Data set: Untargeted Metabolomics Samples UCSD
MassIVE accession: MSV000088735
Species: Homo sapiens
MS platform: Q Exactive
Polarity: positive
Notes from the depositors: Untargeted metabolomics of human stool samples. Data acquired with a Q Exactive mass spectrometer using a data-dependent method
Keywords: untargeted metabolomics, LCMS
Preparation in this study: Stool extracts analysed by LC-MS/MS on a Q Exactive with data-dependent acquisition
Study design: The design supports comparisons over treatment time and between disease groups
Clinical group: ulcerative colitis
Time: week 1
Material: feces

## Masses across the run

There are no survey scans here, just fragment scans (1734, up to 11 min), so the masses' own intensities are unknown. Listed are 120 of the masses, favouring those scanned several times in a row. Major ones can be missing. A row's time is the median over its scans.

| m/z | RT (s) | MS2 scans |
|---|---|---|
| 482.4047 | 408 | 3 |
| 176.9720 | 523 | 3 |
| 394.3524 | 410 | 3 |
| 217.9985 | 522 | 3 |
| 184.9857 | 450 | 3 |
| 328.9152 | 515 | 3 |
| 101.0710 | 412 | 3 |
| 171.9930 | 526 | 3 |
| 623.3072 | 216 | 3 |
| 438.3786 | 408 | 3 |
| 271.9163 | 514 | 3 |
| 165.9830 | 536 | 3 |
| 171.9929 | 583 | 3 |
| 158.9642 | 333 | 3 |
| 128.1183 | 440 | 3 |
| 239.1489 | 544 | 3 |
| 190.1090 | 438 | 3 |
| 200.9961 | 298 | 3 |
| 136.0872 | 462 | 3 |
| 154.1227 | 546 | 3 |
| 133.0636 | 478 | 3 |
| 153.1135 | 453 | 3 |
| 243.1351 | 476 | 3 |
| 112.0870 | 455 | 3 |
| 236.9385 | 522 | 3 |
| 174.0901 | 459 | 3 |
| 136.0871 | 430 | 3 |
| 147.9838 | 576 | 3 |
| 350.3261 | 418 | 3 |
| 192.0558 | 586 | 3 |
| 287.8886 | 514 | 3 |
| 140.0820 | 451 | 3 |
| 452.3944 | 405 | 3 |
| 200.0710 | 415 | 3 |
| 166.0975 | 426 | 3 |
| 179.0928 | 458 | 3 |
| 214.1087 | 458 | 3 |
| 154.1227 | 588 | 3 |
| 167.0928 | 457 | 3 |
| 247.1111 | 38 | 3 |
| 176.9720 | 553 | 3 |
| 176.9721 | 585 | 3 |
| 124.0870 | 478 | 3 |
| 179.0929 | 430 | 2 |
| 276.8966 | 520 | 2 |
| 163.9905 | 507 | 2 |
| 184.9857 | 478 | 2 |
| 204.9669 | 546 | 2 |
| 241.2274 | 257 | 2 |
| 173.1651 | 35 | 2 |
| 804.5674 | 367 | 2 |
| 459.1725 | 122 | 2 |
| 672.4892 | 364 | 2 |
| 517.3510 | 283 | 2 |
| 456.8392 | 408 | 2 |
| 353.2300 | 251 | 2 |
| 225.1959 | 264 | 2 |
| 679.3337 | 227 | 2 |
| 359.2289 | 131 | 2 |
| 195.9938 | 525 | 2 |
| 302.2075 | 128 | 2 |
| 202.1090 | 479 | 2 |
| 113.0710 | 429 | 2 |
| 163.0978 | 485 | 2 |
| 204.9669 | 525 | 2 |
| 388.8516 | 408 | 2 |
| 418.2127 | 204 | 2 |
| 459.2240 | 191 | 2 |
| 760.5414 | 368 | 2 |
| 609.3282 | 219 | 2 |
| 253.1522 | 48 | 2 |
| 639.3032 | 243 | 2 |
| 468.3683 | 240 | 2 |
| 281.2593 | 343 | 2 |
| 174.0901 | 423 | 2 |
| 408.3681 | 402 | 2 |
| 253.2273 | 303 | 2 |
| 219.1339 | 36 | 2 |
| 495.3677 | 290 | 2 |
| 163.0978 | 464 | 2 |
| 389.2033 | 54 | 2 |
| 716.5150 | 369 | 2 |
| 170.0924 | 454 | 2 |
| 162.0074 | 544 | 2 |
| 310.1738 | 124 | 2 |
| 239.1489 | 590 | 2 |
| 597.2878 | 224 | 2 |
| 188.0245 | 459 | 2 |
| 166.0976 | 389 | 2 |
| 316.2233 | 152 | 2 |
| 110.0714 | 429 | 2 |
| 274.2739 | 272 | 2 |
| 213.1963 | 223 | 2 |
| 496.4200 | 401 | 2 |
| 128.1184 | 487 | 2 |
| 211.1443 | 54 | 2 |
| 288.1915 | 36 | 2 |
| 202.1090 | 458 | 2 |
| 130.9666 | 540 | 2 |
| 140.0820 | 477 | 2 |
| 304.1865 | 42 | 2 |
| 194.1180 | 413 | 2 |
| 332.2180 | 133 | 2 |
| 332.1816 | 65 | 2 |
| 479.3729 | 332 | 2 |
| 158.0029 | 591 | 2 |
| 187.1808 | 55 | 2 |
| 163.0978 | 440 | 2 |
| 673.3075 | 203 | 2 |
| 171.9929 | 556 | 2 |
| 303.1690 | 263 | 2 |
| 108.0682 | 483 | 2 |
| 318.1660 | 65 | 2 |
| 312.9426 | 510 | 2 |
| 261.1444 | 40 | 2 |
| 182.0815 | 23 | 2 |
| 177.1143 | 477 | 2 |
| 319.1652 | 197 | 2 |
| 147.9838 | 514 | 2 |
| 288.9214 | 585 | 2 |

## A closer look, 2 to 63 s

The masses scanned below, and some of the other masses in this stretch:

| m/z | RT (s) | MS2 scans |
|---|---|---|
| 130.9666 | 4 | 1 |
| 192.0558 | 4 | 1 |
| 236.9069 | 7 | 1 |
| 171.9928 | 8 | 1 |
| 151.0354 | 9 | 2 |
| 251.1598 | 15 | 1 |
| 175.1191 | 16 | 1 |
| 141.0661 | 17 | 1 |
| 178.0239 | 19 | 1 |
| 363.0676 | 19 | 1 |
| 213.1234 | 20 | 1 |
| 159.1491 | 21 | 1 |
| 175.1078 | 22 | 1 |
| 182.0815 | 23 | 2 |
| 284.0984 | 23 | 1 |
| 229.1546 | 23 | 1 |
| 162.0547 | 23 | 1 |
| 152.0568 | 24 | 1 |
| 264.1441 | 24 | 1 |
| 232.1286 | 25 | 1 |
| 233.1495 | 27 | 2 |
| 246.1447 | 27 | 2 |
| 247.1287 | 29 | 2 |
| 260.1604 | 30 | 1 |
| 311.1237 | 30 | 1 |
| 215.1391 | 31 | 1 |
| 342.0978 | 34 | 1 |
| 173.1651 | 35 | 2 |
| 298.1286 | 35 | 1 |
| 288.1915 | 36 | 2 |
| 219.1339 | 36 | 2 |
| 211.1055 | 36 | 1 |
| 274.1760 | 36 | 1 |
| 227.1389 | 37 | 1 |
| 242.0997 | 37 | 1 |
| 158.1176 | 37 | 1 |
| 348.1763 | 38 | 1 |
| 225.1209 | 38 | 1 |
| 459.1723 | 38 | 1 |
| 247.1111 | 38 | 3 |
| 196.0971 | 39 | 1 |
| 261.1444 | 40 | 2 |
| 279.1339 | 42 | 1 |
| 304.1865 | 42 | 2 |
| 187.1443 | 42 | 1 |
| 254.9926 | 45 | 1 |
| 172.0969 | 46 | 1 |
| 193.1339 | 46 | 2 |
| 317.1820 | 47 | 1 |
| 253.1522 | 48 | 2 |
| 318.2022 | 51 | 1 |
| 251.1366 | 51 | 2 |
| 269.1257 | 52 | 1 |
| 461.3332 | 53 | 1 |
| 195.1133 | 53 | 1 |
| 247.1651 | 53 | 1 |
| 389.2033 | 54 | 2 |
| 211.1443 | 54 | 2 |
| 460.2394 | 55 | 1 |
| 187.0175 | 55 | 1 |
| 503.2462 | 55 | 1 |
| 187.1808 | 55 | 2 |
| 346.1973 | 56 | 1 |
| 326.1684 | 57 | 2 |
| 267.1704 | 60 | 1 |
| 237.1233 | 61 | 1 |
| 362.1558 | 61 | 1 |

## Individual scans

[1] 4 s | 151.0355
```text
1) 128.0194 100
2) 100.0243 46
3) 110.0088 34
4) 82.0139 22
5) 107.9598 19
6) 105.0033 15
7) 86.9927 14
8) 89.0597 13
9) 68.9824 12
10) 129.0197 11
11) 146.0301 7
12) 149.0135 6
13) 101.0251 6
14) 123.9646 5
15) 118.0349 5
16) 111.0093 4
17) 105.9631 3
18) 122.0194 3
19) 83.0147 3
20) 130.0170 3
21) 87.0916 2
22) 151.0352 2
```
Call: Likely magnesium adduct ion: MgC5H7N2O2+.

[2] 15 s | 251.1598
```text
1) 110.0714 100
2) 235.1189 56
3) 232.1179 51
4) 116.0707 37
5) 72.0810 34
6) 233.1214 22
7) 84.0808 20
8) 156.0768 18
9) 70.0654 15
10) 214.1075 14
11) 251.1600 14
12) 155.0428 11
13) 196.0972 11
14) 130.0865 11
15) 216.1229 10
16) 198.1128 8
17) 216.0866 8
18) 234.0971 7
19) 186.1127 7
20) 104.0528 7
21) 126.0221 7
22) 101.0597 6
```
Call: Ion formula C10H23N2O5+; adduct and structure open. This scan alone may not settle the call.

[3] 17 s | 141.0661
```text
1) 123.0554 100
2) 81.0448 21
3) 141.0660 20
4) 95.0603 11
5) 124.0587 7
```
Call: Tentatively imidazole propionate, O=C(O)CCc1c[nH]cn1 (C6H8N2O2, [M+H]+).
Peak formulas, by exact mass: 141.0660 precursor; 123.0554 C6H7N2O+; 95.0603 C5H7N2+; 81.0448 C4H5N2+
Possible structures for C6H8N2O2 [M+H]+ (probability): imidazole propionate, O=C(O)CCc1c[nH]cn1 (53%); 2-(1,2-dihydropyrazin-2-yl)acetic acid, O=C(O)CC1C=NC=CN1 (5%); none of these (42%)

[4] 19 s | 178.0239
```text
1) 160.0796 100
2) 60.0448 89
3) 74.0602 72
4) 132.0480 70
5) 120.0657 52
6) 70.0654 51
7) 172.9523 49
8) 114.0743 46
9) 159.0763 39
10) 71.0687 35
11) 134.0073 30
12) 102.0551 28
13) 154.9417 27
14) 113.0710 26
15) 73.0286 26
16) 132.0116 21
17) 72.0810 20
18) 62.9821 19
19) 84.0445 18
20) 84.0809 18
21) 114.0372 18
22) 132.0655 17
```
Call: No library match. No confident formula. Fragments with one fitting formula: 73.0286 C3H5O2+.

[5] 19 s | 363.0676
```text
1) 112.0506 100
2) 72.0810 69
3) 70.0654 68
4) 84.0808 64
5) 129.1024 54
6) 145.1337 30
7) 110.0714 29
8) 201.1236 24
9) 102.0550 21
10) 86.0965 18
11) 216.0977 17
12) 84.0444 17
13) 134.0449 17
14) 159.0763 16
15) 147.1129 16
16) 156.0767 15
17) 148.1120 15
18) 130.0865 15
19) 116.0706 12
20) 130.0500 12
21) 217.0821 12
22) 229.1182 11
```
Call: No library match. Ranked ion formulas (unconfirmed): C9H17N4NaO8P+, score 0.10. Fragments with one fitting formula: 159.0763 C6H11N2O3+, 156.0767 C6H10N3O2+, 148.1120 C10H14N+, 147.1129 C6H15N2O2+, 145.1337 C7H17N2O+, 130.0865 C6H12NO2+, 130.0500 C5H8NO3+, 129.1024 C6H13N2O+, 116.0706 C5H10NO2+, 112.0506 C4H6N3O+, 110.0714 C5H8N3+, 102.0550 C4H8NO2+, 86.0965 C5H12N+, 84.0808 C5H10N+, 84.0444 C4H6NO+, 72.0810 C4H10N+, 70.0654 C4H8N+. Possible markers: 110.0714 (histidine immonium), 86.0965 (leucine or isoleucine immonium), 84.0808 (lysine or pipecolate immonium).

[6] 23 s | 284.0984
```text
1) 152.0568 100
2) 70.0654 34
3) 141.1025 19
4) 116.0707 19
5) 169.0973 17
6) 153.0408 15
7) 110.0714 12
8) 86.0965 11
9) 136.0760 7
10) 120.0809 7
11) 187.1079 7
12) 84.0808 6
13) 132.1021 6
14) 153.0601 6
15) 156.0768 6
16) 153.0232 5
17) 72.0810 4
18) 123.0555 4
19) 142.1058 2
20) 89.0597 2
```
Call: Tentatively Guanosine, Nc1nc2c(ncn2C2OC(CO)C(O)C2O)c(=O)[nH]1 (C10H13N5O5, [M+H]+).
Peak formulas, by exact mass: 169.0973 C8H13N2O2+; 156.0768 C6H10N3O2+; 153.0408 C5H5N4O2+; 152.0568 C5H6N5O+; 141.1025 C7H13N2O+; 136.0760 C8H10NO+; 120.0809 C8H10N+; 116.0707 C5H10NO2+; 110.0714 C5H8N3+; 84.0808 C5H10N+; 72.0810 C4H10N+; 70.0654 C4H8N+
Possible structures for C10H13N5O5 [M+H]+ (probability): Guanosine, Nc1nc2c(ncn2C2OC(CO)C(O)C2O)c(=O)[nH]1 (65%); none of these (35%)

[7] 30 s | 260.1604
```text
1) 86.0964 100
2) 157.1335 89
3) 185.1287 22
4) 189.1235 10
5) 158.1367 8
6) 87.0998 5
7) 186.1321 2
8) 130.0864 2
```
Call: C11H22N3O4+; most likely C11H21N3O4 as [M+H]+. No structure assigned. This scan alone may not settle the call.
Peak formulas, by exact mass: 189.1235 C8H17N2O3+; 185.1287 C9H17N2O2+; 157.1335 C8H17N2O+; 86.0964 C5H12N+

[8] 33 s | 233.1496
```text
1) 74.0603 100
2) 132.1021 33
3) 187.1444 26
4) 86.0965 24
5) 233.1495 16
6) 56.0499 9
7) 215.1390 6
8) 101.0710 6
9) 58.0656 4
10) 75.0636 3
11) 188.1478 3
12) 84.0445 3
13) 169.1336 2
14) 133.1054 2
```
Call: C10H21N2O4+; most likely C10H20N2O4 as [M+H]+. No structure assigned. Class: Carboxylic acids and derivatives.
Peak formulas, by exact mass: 233.1495 precursor; 215.1390 C10H19N2O3+; 187.1444 C9H19N2O2+; 132.1021 C6H14NO2+; 101.0710 C4H9N2O+; 86.0965 C5H12N+; 74.0603 C3H8NO+; 56.0499 C3H6N+

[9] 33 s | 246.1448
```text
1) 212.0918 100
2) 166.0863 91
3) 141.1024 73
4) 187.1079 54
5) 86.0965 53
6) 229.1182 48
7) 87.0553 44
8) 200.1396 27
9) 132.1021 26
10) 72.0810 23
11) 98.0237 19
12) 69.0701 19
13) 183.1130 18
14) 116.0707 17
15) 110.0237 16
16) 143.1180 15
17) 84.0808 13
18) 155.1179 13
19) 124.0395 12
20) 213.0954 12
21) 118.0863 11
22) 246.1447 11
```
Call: C10H20N3O4+; most likely C10H19N3O4 as [M+H]+. No structure assigned. Class: Carboxylic acids and derivatives.
Peak formulas, by exact mass: 246.1447 precursor; 229.1182 C10H17N2O4+; 200.1396 C9H18N3O2+; 187.1079 C8H15N2O3+; 183.1130 C9H15N2O2+; 166.0863 C9H12NO2+; 155.1179 C8H15N2O+; 143.1180 C7H15N2O+; 141.1024 C7H13N2O+; 132.1021 C6H14NO2+; 124.0395 C6H6NO2+; 118.0863 C5H12NO2+; 116.0707 C5H10NO2+; 110.0237 C5H4NO2+; 98.0237 C4H4NO2+; 87.0553 C3H7N2O+; 86.0965 C5H12N+; 84.0808 C5H10N+; 72.0810 C4H10N+; 69.0701 C5H9+
Possible structures for C10H19N3O4 [M+H]+ (probability): Asparaginyl-Isoleucine, CCC(C)C(NC(=O)C(N)CC(N)=O)C(=O)O (18%); Asn-Leu, CC(C)CC(NC(=O)C(N)CC(N)=O)C(=O)O (4%); none of these (78%)

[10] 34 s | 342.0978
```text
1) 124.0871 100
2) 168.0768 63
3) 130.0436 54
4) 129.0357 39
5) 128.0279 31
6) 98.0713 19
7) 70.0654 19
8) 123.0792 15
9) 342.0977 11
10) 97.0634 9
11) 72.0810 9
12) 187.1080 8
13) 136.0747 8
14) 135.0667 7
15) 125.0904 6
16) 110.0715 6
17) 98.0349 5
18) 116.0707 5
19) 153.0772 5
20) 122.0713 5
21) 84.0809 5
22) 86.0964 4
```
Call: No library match. No confident formula. Fragments with one fitting formula: 168.0768 C7H10N3O2+, 135.0667 C6H7N4+, 124.0871 C6H10N3+, 116.0707 C5H10NO2+, 110.0715 C5H8N3+, 98.0713 C4H8N3+, 98.0349 C3H4N3O+, 72.0810 C4H10N+, 70.0654 C4H8N+. Possible markers: 70.0654 (proline immonium).

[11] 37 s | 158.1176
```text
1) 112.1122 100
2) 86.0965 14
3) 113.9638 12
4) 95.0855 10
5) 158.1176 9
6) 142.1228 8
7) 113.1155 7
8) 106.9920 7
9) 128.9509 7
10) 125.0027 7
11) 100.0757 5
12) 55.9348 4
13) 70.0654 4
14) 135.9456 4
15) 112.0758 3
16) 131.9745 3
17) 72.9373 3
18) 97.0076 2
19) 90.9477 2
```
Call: C8H16NO2+; most likely C8H15NO2 as [M+H]+. No structure assigned.
Peak formulas, by exact mass: 158.1176 precursor; 112.1122 C7H14N+; 100.0757 C5H10NO+; 95.0855 C7H11+; 86.0965 C5H12N+; 70.0654 C4H8N+
Possible structures for C8H15NO2 [M+H]+ (probability): 2-aminooct-5-enoic acid, CCC=CCCC(N)C(=O)O (47%); none of these (53%)

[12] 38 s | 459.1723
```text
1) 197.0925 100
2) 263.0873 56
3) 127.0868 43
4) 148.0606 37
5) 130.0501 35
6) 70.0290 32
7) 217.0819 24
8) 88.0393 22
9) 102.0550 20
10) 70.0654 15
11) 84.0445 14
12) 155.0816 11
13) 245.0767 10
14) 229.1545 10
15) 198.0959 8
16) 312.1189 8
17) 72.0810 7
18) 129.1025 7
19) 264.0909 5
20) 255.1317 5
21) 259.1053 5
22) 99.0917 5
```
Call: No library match. Ranked ion formulas (unconfirmed): C18H27N4O10+, score 0.73. The first would be C18H26N4O10 as [M+H]+. Assuming C18H27N4O10+: fragments: 312.1189 C13H18N3O6+, 263.0873 C9H15N2O7+, 245.0767 C9H13N2O6+, 229.1545 C11H21N2O3+, 217.0819 C8H13N2O5+, 197.0925 C9H13N2O3+, 155.0816 C7H11N2O2+, 148.0606 C5H10NO4+, 130.0501 C5H8NO3+, 129.1025 C6H13N2O+, 127.0868 C6H11N2O+, 102.0550 C4H8NO2+, 99.0917 C5H11N2+, 88.0393 C3H6NO2+, 84.0445 C4H6NO+, 72.0810 C4H10N+, 70.0654 C4H8N+, 70.0290 C3H4NO+.

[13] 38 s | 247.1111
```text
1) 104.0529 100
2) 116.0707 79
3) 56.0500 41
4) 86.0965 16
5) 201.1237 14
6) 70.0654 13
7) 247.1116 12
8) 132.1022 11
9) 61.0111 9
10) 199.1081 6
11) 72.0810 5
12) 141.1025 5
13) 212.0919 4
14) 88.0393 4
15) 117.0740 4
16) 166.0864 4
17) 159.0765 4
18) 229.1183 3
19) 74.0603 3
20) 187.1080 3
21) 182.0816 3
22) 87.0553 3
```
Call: [M+H]+ of C10H18N2O3S; probably Methionylproline, CSCCC(N)C(=O)N1CCCC1C(=O)O or a near isomer.
Peak formulas, by exact mass: 247.1116 precursor; 201.1237 C9H17N2O3+; 199.1081 C9H15N2O3+; 166.0864 C9H12NO2+; 141.1025 C7H13N2O+; 132.1022 C6H14NO2+; 116.0707 C5H10NO2+; 104.0529 C4H10NS+; 88.0393 C3H6NO2+; 86.0965 C5H12N+; 72.0810 C4H10N+; 70.0654 C4H8N+; 61.0111 C2H5S+; 56.0500 C3H6N+

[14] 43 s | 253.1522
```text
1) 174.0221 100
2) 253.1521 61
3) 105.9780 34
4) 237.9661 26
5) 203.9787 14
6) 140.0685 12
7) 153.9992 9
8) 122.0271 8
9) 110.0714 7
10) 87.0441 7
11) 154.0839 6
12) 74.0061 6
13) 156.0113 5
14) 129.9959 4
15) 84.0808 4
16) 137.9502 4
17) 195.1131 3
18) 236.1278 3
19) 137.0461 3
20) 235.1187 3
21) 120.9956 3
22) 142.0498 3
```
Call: Best ion formula, uncertain: C11H22N2NaO3+. Some main peaks are unassigned, so the spectrum may be mixed.

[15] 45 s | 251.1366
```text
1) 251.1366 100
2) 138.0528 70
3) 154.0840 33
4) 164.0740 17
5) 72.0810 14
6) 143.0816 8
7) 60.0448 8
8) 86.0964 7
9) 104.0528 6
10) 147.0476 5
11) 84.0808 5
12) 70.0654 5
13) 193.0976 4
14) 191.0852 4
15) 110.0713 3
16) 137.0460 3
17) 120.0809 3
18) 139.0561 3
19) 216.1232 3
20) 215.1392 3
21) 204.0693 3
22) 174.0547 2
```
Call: C11H20N2NaO3+; most likely C11H20N2O3 as [M+Na]+. No structure assigned.
Peak formulas, by exact mass: 251.1366 precursor; 154.0840 C6H13NNaO2+; 143.0816 C6H11N2O2+; 138.0528 C5H9NNaO2+; 120.0809 C8H10N+; 86.0964 C5H12N+; 84.0808 C5H10N+; 72.0810 C4H10N+; 70.0654 C4H8N+; 60.0448 C2H6NO+
Possible structures for C11H20N2O3 [M+Na]+ (probability): H-Ile-Pro-OH, CCC(C)C(N)C(=O)N1CCCC1C(=O)O (11%); Leucylproline, CC(C)CC(N)C(=O)N1CCCC1C(=O)O (11%); none of these (78%)

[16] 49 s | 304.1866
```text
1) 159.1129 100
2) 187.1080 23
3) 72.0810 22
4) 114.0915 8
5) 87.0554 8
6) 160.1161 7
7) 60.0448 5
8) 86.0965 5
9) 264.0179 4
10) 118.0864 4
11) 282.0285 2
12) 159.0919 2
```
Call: [M+H]+ of C13H25N3O5; a weak lead is Ser-Val-Val, CC(C)C(NC(=O)C(NC(=O)C(N)CO)C(C)C)C(=O)O or something close to it. Class: Polypeptides.
Peak formulas, by exact mass: 187.1080 C8H15N2O3+; 159.1129 C7H15N2O2+; 118.0864 C5H12NO2+; 114.0915 C6H12NO+; 87.0554 C3H7N2O+; 86.0965 C5H12N+; 72.0810 C4H10N+; 60.0448 C2H6NO+

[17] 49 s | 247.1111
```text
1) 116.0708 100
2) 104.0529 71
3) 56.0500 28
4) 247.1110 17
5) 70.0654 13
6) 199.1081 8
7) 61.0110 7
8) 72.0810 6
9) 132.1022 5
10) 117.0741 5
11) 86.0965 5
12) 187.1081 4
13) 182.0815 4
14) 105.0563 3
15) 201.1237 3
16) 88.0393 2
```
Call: [M+H]+ of C10H18N2O3S; probably Methionylproline, CSCCC(N)C(=O)N1CCCC1C(=O)O or a near isomer. Class: Carboxylic acids and derivatives.
Peak formulas, by exact mass: 247.1110 precursor; 199.1081 C9H15N2O3+; 187.1081 C8H15N2O3+; 132.1022 C6H14NO2+; 116.0708 C5H10NO2+; 104.0529 C4H10NS+; 86.0965 C5H12N+; 72.0810 C4H10N+; 70.0654 C4H8N+; 61.0110 C2H5S+; 56.0500 C3H6N+

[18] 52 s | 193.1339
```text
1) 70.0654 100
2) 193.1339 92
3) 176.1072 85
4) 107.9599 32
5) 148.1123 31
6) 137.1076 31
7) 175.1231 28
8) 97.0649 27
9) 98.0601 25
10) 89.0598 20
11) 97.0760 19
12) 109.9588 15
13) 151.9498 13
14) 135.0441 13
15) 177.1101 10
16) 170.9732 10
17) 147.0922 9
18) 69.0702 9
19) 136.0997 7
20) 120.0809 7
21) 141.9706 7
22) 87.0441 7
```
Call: Best ion formula, uncertain: C11H17N2O+.
Peak formulas, by exact mass: 193.1339 precursor; 176.1072 C11H14NO+; 175.1231 C11H15N2+; 148.1123 C10H14N+; 147.0922 C9H11N2+; 137.1076 C8H13N2+; 120.0809 C8H10N+; 98.0601 C5H8NO+; 97.0760 C5H9N2+; 97.0649 C6H9O+; 70.0654 C4H8N+; 69.0702 C5H9+

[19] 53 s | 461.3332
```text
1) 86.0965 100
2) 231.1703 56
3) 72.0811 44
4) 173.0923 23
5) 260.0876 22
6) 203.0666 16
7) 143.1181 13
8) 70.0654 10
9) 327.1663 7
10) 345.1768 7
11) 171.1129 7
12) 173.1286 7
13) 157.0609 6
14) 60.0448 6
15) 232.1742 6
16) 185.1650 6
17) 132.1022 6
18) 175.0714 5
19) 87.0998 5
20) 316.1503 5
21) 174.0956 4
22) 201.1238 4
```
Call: Ion formula C22H45N4O6+; adduct and structure open.
Peak formulas, by exact mass: 231.1703 C11H23N2O3+; 203.0666 C7H11N2O5+; 201.1238 C9H17N2O3+; 185.1650 C10H21N2O+; 175.0714 C6H11N2O4+; 173.1286 C8H17N2O2+; 173.0923 C7H13N2O3+; 171.1129 C8H15N2O2+; 157.0609 C6H9N2O3+; 143.1181 C7H15N2O+; 132.1022 C6H14NO2+; 86.0965 C5H12N+; 72.0811 C4H10N+; 70.0654 C4H8N+; 60.0448 C2H6NO+

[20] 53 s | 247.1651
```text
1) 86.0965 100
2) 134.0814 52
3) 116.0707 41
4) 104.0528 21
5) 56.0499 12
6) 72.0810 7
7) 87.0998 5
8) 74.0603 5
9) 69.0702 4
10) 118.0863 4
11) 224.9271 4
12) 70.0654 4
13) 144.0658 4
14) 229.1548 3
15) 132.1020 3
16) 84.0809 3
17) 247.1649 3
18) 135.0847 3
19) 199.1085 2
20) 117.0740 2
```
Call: Ion formula C11H23N2O4+; adduct and structure open.
Peak formulas, by exact mass: 247.1649 precursor; 134.0814 C5H12NO3+; 118.0863 C5H12NO2+; 116.0707 C5H10NO2+; 86.0965 C5H12N+; 74.0603 C3H8NO+; 72.0810 C4H10N+; 69.0702 C5H9+; 56.0499 C3H6N+

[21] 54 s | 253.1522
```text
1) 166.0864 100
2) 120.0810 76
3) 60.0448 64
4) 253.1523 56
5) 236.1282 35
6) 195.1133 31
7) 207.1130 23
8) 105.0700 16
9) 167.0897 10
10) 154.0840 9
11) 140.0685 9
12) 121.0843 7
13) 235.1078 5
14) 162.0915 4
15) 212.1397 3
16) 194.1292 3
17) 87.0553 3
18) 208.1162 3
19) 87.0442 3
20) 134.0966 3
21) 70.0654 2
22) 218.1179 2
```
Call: C11H22N2NaO3+; most likely C11H22N2O3 as [M+Na]+. No structure assigned. Class: Carboxylic acids and derivatives.
Peak formulas, by exact mass: 253.1523 precursor; 166.0864 C9H12NO2+; 162.0915 C10H12NO+; 154.0840 C6H13NNaO2+; 140.0685 C5H11NNaO2+; 120.0810 C8H10N+; 105.0700 C8H9+; 60.0448 C2H6NO+
Possible structures for C11H22N2O3 [M+Na]+ (probability): ValylIsoleucine, CCC(C)C(NC(=O)C(N)C(C)C)C(=O)O (5%); Valylleucine, CC(C)CC(NC(=O)C(N)C(C)C)C(=O)O (4%); H-Ile-Val-OH, CCC(C)C(N)C(=O)NC(C(=O)O)C(C)C (3%); Leucylvaline, CC(C)CC(N)C(=O)NC(C(=O)O)C(C)C (3%); none of these (85%)

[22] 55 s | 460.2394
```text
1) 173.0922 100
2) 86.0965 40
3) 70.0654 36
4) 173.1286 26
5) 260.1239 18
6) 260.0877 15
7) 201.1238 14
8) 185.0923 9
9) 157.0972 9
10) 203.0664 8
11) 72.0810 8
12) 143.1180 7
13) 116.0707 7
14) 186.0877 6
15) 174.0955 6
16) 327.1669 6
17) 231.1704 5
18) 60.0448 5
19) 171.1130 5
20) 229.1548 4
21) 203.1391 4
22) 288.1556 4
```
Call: C19H34N5O8+; most likely C19H33N5O8 as [M+H]+. No structure assigned.
Peak formulas, by exact mass: 327.1669 C14H23N4O5+; 288.1556 C12H22N3O5+; 260.1239 C10H18N3O5+; 260.0877 C9H14N3O6+; 231.1704 C11H23N2O3+; 229.1548 C11H21N2O3+; 203.1391 C9H19N2O3+; 203.0664 C7H11N2O5+; 201.1238 C9H17N2O3+; 186.0877 C7H12N3O3+; 185.0923 C8H13N2O3+; 173.1286 C8H17N2O2+; 173.0922 C7H13N2O3+; 171.1130 C8H15N2O2+; 157.0972 C7H13N2O2+; 143.1180 C7H15N2O+; 116.0707 C5H10NO2+; 86.0965 C5H12N+; 72.0810 C4H10N+; 70.0654 C4H8N+; 60.0448 C2H6NO+

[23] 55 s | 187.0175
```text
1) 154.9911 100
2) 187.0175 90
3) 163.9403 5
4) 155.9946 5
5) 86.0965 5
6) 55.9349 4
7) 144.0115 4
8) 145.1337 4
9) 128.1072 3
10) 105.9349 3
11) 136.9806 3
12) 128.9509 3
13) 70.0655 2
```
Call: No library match. Ranked ion formulas (unconfirmed): C6H7N2O3S+, score 0.16. Neutral losses: CH4O to 154.9911.

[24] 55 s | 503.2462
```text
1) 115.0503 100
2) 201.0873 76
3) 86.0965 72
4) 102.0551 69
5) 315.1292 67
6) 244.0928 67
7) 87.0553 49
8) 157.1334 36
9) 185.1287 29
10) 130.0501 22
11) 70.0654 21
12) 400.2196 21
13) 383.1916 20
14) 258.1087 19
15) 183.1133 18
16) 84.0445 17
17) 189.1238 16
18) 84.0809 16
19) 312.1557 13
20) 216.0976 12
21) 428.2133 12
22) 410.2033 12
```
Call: C20H35N6O9+; most likely C20H34N6O9 as [M+H]+. No structure assigned.
Peak formulas, by exact mass: 428.2133 C18H30N5O7+; 410.2033 C18H28N5O6+; 400.2196 C17H30N5O6+; 383.1916 C17H27N4O6+; 315.1292 C12H19N4O6+; 312.1557 C14H22N3O5+; 258.1087 C10H16N3O5+; 244.0928 C9H14N3O5+; 216.0976 C8H14N3O4+; 201.0873 C8H13N2O4+; 189.1238 C8H17N2O3+; 185.1287 C9H17N2O2+; 183.1133 C9H15N2O2+; 157.1334 C8H17N2O+; 130.0501 C5H8NO3+; 115.0503 C4H7N2O2+; 102.0551 C4H8NO2+; 87.0553 C3H7N2O+; 86.0965 C5H12N+; 84.0809 C5H10N+; 84.0445 C4H6NO+; 70.0654 C4H8N+

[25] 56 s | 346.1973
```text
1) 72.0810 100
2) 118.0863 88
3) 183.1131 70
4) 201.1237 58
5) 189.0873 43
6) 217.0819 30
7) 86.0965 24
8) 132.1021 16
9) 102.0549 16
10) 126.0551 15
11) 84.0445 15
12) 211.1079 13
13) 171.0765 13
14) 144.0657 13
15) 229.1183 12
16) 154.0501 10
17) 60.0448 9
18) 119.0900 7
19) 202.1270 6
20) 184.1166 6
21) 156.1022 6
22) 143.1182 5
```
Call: [M+H]+ of C15H27N3O6; a weak lead is Glu-Val-Val, CC(C)C(NC(=O)C(NC(=O)C(N)CCC(=O)O)C(C)C)C(=O)O or something close to it.
Peak formulas, by exact mass: 229.1183 C10H17N2O4+; 217.0819 C8H13N2O5+; 211.1079 C10H15N2O3+; 201.1237 C9H17N2O3+; 189.0873 C7H13N2O4+; 183.1131 C9H15N2O2+; 171.0765 C7H11N2O3+; 156.1022 C8H14NO2+; 154.0501 C7H8NO3+; 144.0657 C6H10NO3+; 143.1182 C7H15N2O+; 132.1021 C6H14NO2+; 126.0551 C6H8NO2+; 118.0863 C5H12NO2+; 102.0549 C4H8NO2+; 86.0965 C5H12N+; 84.0445 C4H6NO+; 72.0810 C4H10N+; 60.0448 C2H6NO+

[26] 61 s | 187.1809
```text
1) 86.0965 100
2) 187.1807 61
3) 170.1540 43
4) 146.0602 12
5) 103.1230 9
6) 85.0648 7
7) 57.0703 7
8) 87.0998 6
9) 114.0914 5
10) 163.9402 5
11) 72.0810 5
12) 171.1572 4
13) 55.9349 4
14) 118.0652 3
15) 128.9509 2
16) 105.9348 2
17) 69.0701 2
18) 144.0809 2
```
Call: C10H23N2O+; most likely C10H22N2O as [M+H]+. No structure assigned. Class: Carboximidic acids and derivatives.
Peak formulas, by exact mass: 187.1807 precursor; 170.1540 C10H20NO+; 114.0914 C6H12NO+; 103.1230 C5H15N2+; 86.0965 C5H12N+; 85.0648 C5H9O+; 72.0810 C4H10N+; 57.0703 C4H9+

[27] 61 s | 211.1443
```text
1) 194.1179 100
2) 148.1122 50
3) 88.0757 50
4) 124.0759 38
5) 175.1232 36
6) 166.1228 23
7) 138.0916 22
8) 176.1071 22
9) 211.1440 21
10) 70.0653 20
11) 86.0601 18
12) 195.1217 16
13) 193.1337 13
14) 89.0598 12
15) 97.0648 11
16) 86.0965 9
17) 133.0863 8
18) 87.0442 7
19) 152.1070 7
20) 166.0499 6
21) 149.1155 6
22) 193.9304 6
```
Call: Ion formula C11H19N2O2+; adduct and structure open. This scan alone may not settle the call.
Peak formulas, by exact mass: 211.1440 precursor; 194.1179 C11H16NO2+; 193.1337 C11H17N2O+; 176.1071 C11H14NO+; 175.1232 C11H15N2+; 166.1228 C10H16NO+; 152.1070 C9H14NO+; 148.1122 C10H14N+; 138.0916 C8H12NO+; 124.0759 C7H10NO+; 97.0648 C6H9O+; 88.0757 C4H10NO+; 87.0442 C4H7O2+; 86.0965 C5H12N+; 86.0601 C4H8NO+; 70.0653 C4H8N+
Possible structures for C11H18N2O2 [M+H]+ (probability): Cyclo(proline-leucine), CC(C)CC1NC(=O)C2CCCN2C1=O (25%); none of these (75%)

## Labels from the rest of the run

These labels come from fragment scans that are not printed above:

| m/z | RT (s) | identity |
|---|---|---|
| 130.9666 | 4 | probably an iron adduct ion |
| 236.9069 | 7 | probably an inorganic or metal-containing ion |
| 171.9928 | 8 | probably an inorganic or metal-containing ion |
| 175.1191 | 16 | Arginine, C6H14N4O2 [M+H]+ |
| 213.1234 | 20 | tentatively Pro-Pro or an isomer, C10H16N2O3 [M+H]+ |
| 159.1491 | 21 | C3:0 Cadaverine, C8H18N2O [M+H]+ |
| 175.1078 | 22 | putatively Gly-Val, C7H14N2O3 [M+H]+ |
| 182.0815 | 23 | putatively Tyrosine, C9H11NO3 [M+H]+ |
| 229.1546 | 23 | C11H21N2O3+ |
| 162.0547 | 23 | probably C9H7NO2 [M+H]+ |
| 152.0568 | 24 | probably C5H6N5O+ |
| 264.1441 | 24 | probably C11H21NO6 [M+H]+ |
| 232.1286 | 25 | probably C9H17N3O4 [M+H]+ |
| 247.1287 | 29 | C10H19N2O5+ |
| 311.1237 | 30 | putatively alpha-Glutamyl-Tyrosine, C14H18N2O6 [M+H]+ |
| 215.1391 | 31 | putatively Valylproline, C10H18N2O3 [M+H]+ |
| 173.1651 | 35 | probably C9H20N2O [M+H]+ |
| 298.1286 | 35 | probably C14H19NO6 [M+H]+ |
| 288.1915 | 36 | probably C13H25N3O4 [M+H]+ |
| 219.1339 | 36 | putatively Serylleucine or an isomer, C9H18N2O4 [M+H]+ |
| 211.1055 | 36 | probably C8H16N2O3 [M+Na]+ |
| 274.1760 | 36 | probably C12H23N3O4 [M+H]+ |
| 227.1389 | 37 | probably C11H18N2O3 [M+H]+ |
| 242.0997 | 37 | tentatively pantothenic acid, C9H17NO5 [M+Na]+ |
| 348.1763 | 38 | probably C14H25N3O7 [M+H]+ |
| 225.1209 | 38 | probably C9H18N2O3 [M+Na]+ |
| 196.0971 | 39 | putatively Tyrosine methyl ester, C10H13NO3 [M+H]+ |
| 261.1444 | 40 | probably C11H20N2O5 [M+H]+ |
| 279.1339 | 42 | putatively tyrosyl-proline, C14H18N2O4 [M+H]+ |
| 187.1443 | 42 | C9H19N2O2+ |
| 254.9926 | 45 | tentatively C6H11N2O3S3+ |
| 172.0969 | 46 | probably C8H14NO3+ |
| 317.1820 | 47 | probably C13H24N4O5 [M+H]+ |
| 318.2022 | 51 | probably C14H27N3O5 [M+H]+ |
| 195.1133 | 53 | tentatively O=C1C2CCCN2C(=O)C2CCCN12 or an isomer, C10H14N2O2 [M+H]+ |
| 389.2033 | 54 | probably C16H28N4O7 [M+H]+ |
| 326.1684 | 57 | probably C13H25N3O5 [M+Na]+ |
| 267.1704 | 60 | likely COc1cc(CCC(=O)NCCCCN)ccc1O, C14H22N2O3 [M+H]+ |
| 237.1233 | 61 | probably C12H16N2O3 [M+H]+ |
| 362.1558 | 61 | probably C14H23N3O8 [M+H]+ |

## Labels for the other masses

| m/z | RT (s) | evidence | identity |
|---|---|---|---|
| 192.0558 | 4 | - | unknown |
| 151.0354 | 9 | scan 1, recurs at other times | probably a magnesium adduct ion (perhaps background, or a peak's tail) |
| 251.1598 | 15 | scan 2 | probably C10H23N2O5+ |
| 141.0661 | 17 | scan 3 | tentatively imidazole propionate, C6H8N2O2 [M+H]+ |
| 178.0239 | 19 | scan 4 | unknown |
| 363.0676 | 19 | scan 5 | unknown |
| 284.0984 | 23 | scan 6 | tentatively Guanosine, C10H13N5O5 [M+H]+ |
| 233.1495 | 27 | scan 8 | probably C10H20N2O4 [M+H]+ |
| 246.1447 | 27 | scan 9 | probably C10H19N3O4 [M+H]+ |
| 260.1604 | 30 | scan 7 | probably C11H21N3O4 [M+H]+ |
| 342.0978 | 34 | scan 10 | unknown |
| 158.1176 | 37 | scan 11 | probably C8H15NO2 [M+H]+ |
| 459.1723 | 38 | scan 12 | unknown |
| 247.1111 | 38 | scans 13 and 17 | likely Methionylproline or an isomer, C10H18N2O3S [M+H]+ |
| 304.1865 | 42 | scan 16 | tentatively Ser-Val-Val or an isomer, C13H25N3O5 [M+H]+ |
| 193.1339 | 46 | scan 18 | tentatively C11H17N2O+ |
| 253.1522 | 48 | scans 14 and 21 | probably C11H22N2O3 [M+Na]+ |
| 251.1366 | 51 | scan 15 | probably C11H20N2O3 [M+Na]+ |
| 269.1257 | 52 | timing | probably [M+K]+ of the molecule that gives 253.1522 (C11H22N2O3) |
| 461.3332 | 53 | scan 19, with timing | probably [2M+H]+ of the molecule that gives 253.1522 (C11H22N2O3) |
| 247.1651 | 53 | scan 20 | C11H23N2O4+ |
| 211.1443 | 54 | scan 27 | probably C11H19N2O2+ |
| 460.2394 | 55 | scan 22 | probably C19H33N5O8 [M+H]+ |
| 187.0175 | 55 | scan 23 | unknown |
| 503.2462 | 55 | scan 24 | probably C20H34N6O9 [M+H]+ |
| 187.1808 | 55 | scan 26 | probably C10H22N2O [M+H]+ |
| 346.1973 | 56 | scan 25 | tentatively Glu-Val-Val or an isomer, C15H27N3O6 [M+H]+ |

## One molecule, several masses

- At 48 s, 3 masses probably come from one molecule, C11H22N2O3: 253.1522 [M+Na]+, 269.1257 [M+K]+ and 461.3332 [2M+H]+.